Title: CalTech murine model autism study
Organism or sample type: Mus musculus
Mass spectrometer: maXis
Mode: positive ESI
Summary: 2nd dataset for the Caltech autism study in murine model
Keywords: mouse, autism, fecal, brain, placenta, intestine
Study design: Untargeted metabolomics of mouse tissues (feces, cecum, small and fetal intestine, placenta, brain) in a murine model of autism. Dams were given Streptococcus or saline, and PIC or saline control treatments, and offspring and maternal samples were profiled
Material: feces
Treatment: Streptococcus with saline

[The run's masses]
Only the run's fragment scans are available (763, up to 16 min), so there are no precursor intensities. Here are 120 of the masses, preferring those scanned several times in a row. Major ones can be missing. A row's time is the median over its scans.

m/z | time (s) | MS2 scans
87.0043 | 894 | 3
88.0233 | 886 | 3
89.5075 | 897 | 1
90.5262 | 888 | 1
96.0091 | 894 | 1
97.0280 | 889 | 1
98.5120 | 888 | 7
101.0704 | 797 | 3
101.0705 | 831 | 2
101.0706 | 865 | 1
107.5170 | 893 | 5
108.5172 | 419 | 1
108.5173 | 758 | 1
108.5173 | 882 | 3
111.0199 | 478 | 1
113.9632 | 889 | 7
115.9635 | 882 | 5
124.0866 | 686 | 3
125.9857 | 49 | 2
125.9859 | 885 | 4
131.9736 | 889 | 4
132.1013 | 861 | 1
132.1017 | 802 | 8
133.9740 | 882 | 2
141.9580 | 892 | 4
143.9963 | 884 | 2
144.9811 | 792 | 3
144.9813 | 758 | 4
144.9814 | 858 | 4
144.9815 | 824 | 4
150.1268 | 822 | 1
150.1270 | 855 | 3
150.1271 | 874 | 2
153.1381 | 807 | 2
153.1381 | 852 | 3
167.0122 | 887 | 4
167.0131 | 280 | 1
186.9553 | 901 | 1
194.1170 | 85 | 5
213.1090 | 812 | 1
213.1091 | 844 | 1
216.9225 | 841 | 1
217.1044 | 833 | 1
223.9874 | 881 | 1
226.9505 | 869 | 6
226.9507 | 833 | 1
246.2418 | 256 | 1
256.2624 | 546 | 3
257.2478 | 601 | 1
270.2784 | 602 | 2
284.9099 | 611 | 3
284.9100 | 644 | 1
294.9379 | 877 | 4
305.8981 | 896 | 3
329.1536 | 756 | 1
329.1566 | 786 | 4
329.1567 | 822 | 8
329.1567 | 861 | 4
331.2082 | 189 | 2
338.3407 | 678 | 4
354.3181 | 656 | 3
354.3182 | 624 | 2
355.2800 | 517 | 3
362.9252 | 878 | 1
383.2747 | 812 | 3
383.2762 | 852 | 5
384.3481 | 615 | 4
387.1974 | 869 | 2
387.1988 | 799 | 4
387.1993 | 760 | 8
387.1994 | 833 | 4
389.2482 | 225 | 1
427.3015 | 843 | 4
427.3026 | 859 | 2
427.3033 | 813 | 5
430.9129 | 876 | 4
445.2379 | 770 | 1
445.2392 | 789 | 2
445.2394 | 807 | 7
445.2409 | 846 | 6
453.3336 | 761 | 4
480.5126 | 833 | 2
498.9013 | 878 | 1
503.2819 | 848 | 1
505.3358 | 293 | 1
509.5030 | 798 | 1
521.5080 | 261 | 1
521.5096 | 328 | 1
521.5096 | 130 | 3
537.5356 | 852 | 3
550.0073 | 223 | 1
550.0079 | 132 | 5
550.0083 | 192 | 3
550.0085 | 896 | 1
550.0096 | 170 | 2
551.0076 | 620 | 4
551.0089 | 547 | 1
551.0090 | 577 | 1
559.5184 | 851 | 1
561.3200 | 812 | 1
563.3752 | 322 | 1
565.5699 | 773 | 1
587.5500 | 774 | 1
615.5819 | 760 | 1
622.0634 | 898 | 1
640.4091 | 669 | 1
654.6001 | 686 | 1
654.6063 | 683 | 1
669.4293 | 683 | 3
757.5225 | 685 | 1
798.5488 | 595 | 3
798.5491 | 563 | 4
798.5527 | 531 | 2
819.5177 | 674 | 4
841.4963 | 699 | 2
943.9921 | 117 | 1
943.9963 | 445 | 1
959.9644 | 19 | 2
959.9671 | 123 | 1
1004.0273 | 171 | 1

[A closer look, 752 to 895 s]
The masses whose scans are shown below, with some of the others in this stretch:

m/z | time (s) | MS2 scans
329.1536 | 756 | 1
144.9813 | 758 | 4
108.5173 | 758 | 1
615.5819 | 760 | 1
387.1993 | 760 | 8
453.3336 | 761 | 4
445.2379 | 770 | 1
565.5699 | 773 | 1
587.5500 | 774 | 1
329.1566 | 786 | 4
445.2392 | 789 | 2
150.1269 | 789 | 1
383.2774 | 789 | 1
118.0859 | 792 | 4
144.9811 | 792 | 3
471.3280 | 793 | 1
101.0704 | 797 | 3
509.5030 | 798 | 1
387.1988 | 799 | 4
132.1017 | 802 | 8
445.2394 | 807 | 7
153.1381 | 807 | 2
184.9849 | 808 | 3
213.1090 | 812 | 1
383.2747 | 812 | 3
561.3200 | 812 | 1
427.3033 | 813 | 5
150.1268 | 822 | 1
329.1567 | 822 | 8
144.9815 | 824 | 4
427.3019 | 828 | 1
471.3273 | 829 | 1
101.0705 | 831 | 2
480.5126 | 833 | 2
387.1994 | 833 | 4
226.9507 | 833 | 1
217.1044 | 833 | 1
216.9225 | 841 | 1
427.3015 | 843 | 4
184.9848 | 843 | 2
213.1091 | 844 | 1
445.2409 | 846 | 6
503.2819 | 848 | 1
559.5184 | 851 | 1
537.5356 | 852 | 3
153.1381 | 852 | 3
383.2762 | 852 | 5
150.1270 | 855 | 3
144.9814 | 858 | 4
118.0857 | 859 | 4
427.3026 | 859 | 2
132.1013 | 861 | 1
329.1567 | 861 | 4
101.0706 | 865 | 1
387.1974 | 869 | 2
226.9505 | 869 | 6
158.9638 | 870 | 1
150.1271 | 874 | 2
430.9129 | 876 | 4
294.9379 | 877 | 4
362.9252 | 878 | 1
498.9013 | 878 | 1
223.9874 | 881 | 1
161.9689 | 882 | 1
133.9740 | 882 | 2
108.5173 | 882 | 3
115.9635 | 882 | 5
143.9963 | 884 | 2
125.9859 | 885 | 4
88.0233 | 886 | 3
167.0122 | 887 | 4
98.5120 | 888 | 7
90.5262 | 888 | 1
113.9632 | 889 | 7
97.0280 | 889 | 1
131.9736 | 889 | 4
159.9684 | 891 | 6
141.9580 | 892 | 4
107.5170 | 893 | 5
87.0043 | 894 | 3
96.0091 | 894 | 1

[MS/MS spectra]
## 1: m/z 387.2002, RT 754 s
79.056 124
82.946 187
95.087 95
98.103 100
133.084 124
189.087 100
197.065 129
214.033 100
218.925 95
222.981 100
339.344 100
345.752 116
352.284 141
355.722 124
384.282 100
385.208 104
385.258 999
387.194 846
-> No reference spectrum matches. No formula scored well.

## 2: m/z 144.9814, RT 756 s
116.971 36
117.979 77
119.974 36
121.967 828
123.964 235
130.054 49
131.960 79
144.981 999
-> Likely inorganic or metal-containing ion.

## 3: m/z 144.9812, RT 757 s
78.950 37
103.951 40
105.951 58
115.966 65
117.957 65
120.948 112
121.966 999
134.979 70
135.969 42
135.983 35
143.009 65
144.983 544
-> Likely inorganic or metal-containing ion. This scan alone may not settle the call.

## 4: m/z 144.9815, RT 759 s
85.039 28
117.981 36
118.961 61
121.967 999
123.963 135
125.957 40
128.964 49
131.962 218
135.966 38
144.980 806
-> Likely inorganic or metal-containing ion.

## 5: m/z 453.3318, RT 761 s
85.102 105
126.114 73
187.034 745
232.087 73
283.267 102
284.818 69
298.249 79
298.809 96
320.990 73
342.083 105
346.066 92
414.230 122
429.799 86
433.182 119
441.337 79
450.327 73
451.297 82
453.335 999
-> Best ion formula, uncertain: C30H45O3+. This scan alone may not settle the call. Much of the strong signal is not assigned to this ion.

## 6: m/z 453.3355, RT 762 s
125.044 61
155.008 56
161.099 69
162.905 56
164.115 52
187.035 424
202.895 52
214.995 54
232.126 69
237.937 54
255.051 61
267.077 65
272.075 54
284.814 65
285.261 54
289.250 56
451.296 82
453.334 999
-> Best ion formula, uncertain: C30H45O3+.

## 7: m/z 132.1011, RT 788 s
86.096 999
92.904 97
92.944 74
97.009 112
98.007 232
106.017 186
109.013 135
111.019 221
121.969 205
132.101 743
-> The ion is C6H14NO2+. This scan alone may not settle the call.

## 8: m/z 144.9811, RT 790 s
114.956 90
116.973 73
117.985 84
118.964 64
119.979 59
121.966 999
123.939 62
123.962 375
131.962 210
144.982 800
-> Likely inorganic or metal-containing ion.

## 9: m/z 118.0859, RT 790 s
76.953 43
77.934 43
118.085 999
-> Best ion formula, uncertain: C5H12NO2+. This scan alone may not settle the call.

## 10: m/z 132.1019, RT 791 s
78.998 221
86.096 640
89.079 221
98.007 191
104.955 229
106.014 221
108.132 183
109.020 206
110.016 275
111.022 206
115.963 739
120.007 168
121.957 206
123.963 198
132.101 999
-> Ion C6H14NO2+, likely [M+H]+ of C6H13NO2; structure open. Much of the strong signal is not assigned to this ion.

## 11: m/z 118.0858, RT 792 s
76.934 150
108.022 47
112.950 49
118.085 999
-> Best ion formula, uncertain: C5H12NO2+.

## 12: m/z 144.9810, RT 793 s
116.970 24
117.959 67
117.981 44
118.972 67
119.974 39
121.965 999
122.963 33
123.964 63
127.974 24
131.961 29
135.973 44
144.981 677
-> Likely inorganic or metal-containing ion.

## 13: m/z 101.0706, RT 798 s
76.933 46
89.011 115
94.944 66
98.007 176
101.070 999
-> Best ion formula, uncertain: C4H9N2O+. This scan alone may not settle the call.

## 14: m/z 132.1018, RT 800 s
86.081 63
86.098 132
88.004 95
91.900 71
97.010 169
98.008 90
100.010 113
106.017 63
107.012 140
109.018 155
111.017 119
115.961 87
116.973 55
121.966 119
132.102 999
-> Ion C6H14NO2+, likely [M+H]+ of C6H13NO2; structure open.

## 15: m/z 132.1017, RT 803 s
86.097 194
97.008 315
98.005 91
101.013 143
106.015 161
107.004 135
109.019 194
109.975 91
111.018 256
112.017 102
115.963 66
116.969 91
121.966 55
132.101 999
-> Best ion formula, uncertain: C6H14NO2+. Much of the strong signal is not assigned to this ion.

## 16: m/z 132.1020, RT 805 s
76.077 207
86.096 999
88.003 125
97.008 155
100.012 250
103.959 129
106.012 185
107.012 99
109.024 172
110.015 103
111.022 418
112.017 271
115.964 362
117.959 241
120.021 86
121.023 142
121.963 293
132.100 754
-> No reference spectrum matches. No formula scored well. Mass differences fit CH2O2 to 86.096.

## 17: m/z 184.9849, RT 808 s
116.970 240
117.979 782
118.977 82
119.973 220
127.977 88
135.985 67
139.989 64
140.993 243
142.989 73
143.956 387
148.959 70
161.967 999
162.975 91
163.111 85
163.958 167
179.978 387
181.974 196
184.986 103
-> Likely inorganic or metal-containing ion.

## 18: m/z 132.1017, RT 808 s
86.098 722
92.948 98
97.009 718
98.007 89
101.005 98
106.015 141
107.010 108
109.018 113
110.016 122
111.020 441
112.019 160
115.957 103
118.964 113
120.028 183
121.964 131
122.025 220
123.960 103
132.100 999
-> The ion is C6H14NO2+. Much of the strong signal is not assigned to this ion.

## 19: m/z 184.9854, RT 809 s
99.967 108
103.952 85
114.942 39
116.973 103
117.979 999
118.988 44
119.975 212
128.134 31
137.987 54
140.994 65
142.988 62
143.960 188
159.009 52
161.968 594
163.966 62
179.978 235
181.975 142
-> Likely inorganic or metal-containing ion.

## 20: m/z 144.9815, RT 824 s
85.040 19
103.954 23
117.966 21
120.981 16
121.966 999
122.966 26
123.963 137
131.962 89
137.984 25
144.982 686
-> Likely inorganic or metal-containing ion.

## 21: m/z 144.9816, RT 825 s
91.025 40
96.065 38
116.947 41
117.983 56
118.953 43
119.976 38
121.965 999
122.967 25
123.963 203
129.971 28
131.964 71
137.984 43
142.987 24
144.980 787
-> Likely inorganic or metal-containing ion.

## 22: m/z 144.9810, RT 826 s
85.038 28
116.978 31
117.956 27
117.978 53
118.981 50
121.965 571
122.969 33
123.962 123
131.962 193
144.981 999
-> Likely inorganic or metal-containing ion.

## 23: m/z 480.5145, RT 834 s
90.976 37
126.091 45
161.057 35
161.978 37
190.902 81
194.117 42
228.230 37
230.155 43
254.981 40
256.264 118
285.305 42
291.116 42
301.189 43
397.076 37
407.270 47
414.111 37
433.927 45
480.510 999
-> Best ion formula, uncertain: C32H66NO+.

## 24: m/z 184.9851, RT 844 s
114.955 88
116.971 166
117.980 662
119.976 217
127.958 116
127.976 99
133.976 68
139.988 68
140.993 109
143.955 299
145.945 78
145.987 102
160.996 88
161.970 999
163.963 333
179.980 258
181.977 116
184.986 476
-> Likely inorganic or metal-containing ion.

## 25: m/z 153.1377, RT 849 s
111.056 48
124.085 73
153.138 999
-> Best ion formula, uncertain: C9H17N2+. This scan alone may not settle the call.

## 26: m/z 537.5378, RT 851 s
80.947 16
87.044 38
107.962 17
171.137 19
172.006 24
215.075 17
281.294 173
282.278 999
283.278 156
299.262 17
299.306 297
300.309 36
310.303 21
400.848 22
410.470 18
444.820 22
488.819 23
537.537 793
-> [M+H]+ of C34H68N2O2; a weak lead is N-[2-(hexadecanoylamino)ethyl]hexadecanamide, CCCCCCCCCCCCCCCC(=O)NCCNC(=O)CCCCCCCCCCCCCCC or something close to it. Class: Fatty Acyls.
Chance of each structure for C34H68N2O2 [M+H]+: N-[2-(hexadecanoylamino)ethyl]hexadecanamide, CCCCCCCCCCCCCCCC(=O)NCCNC(=O)CCCCCCCCCCCCCCC, p=0.38 | not listed, p=0.62
Peaks: 281.294: C18H37N2+ | 282.278: C18H36NO+ | 299.306: C18H39N2O+ | 537.537: precursor

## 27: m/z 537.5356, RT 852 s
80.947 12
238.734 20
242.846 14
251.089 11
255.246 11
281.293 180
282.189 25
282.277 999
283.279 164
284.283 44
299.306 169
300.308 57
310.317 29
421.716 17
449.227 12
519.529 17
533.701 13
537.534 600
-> Best ion formula, uncertain: C34H69N2O2+. This spectrum alone may not be enough to confirm it.
Chance of each structure for C34H68N2O2 [M+H]+: N-[2-(hexadecanoylamino)ethyl]hexadecanamide, CCCCCCCCCCCCCCCC(=O)NCCNC(=O)CCCCCCCCCCCCCCC, p=0.36 | not listed, p=0.64
Peaks: 281.293: C18H37N2+ | 282.277: C18H36NO+ | 299.306: C18H39N2O+ | 537.534: precursor

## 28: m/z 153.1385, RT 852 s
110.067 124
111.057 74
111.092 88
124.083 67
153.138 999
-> Best ion formula, uncertain: C9H17N2+.

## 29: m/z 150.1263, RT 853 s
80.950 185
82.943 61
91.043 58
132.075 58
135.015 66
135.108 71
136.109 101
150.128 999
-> Best ion formula, uncertain: C10H16N+. This scan alone may not settle the call.

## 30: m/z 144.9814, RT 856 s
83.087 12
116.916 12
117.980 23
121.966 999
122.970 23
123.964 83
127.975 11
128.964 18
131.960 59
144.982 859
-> Likely inorganic or metal-containing ion.

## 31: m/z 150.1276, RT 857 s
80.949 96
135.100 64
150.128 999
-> Best ion formula, uncertain: C10H16N+. This scan alone may not settle the call.

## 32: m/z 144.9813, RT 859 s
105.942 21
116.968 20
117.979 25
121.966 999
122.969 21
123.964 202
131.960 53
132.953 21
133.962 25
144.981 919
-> Likely inorganic or metal-containing ion.

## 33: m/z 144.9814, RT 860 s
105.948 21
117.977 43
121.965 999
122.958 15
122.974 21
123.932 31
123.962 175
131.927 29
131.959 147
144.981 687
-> Likely inorganic or metal-containing ion.

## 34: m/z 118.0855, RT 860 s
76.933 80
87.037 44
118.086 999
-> The ion is C5H12NO2+. This scan alone may not settle the call.

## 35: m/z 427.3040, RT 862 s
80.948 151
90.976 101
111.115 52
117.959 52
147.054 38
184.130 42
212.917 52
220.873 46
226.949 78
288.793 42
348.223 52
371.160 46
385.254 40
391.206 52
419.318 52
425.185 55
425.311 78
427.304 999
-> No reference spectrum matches. No formula scored well. Mass differences fit C3H6 to 385.254.

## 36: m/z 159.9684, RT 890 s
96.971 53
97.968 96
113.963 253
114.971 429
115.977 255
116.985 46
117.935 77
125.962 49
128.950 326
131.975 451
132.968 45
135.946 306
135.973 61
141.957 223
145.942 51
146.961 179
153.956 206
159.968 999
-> Likely inorganic or metal-containing ion.

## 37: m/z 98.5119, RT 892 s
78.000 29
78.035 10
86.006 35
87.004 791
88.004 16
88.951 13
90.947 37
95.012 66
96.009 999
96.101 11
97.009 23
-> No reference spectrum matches. No formula scored well.

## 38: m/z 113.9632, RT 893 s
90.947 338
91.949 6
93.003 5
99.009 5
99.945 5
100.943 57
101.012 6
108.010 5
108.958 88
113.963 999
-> Likely inorganic or metal-containing ion.

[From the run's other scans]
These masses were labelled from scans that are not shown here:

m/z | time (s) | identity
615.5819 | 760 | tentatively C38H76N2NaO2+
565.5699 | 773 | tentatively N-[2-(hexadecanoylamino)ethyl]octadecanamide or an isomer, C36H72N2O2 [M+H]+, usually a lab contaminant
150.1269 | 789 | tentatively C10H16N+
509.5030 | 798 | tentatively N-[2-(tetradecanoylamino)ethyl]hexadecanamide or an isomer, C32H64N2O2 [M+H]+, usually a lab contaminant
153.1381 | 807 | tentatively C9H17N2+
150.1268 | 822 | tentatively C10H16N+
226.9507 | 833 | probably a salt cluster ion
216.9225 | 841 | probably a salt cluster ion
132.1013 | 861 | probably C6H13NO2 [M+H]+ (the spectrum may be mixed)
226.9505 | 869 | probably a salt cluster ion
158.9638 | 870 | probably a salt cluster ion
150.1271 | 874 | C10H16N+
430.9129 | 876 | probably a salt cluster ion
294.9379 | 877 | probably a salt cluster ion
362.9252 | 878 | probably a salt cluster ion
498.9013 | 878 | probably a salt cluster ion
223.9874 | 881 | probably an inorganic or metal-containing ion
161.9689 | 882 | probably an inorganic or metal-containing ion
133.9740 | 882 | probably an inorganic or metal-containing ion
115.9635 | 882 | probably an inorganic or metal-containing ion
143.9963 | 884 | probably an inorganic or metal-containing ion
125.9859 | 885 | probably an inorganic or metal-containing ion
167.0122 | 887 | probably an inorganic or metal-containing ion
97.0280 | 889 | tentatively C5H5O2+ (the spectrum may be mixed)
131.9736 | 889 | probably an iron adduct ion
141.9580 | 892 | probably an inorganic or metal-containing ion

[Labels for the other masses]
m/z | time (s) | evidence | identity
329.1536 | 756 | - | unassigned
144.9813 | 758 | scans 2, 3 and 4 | probably an inorganic or metal-containing ion
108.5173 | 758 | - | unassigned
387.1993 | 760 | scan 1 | unassigned
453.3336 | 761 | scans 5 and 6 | tentatively C30H45O3+ (the spectrum may be mixed)
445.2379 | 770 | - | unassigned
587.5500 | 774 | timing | probably [M+Na]+ of the molecule that gives 565.5699 (tentatively N-[2-(hexadecanoylamino)ethyl]octadecanamide or an isomer), usually a lab contaminant
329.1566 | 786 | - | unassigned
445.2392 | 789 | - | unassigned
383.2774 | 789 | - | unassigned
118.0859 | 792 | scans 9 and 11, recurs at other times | tentatively C5H12NO2+ (perhaps background, or a peak's tail)
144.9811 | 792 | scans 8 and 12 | probably an inorganic or metal-containing ion
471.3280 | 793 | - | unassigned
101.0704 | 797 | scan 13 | tentatively C4H9N2O+
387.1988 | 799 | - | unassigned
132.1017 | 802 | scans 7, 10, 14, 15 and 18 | probably C6H13NO2 [M+H]+ (the spectrum may be mixed)
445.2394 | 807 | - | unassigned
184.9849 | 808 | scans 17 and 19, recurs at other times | probably an inorganic or metal-containing ion (perhaps background, or a peak's tail)
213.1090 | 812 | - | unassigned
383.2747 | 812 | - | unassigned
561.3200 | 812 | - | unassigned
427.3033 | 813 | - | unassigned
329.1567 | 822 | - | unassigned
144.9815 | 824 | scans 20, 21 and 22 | probably an inorganic or metal-containing ion
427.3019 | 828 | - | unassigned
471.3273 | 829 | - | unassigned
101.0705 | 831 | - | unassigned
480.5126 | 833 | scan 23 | tentatively C32H66NO+
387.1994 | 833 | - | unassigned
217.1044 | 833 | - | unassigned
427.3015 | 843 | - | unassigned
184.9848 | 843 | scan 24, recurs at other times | probably an inorganic or metal-containing ion (perhaps background, or a peak's tail)
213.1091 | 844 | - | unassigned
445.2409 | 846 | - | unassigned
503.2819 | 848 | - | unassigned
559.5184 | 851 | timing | probably [M+Na]+ of the molecule that gives 537.5356 (tentatively N-[2-(hexadecanoylamino)ethyl]hexadecanamide or an isomer), usually a lab contaminant
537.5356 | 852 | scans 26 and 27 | tentatively N-[2-(hexadecanoylamino)ethyl]hexadecanamide or an isomer, C34H68N2O2 [M+H]+, usually a lab contaminant
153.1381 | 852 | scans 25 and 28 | tentatively C9H17N2+
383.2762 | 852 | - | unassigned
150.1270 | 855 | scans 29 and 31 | tentatively C10H16N+
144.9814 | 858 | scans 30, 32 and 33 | probably an inorganic or metal-containing ion
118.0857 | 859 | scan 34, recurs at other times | probably C5H12NO2+ (perhaps background, or a peak's tail)
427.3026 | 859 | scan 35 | unassigned
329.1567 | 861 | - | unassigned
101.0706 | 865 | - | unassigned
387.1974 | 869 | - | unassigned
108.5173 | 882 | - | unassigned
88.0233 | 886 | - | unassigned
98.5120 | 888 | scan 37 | unassigned
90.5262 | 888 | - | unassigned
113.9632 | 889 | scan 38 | probably an inorganic or metal-containing ion
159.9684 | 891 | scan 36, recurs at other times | probably an inorganic or metal-containing ion (perhaps background, or a peak's tail)
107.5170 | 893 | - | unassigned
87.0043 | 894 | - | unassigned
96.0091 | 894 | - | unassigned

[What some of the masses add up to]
- At 773 s, 2 masses probably come from one molecule, tentatively N-[2-(hexadecanoylamino)ethyl]octadecanamide or an isomer (C36H72N2O2), usually a lab contaminant: 565.5699 [M+H]+ and 587.5500 [M+Na]+.
- At 852 s, 2 masses probably come from one molecule, tentatively N-[2-(hexadecanoylamino)ethyl]hexadecanamide or an isomer (C34H68N2O2), usually a lab contaminant: 537.5356 [M+H]+ and 559.5184 [M+Na]+.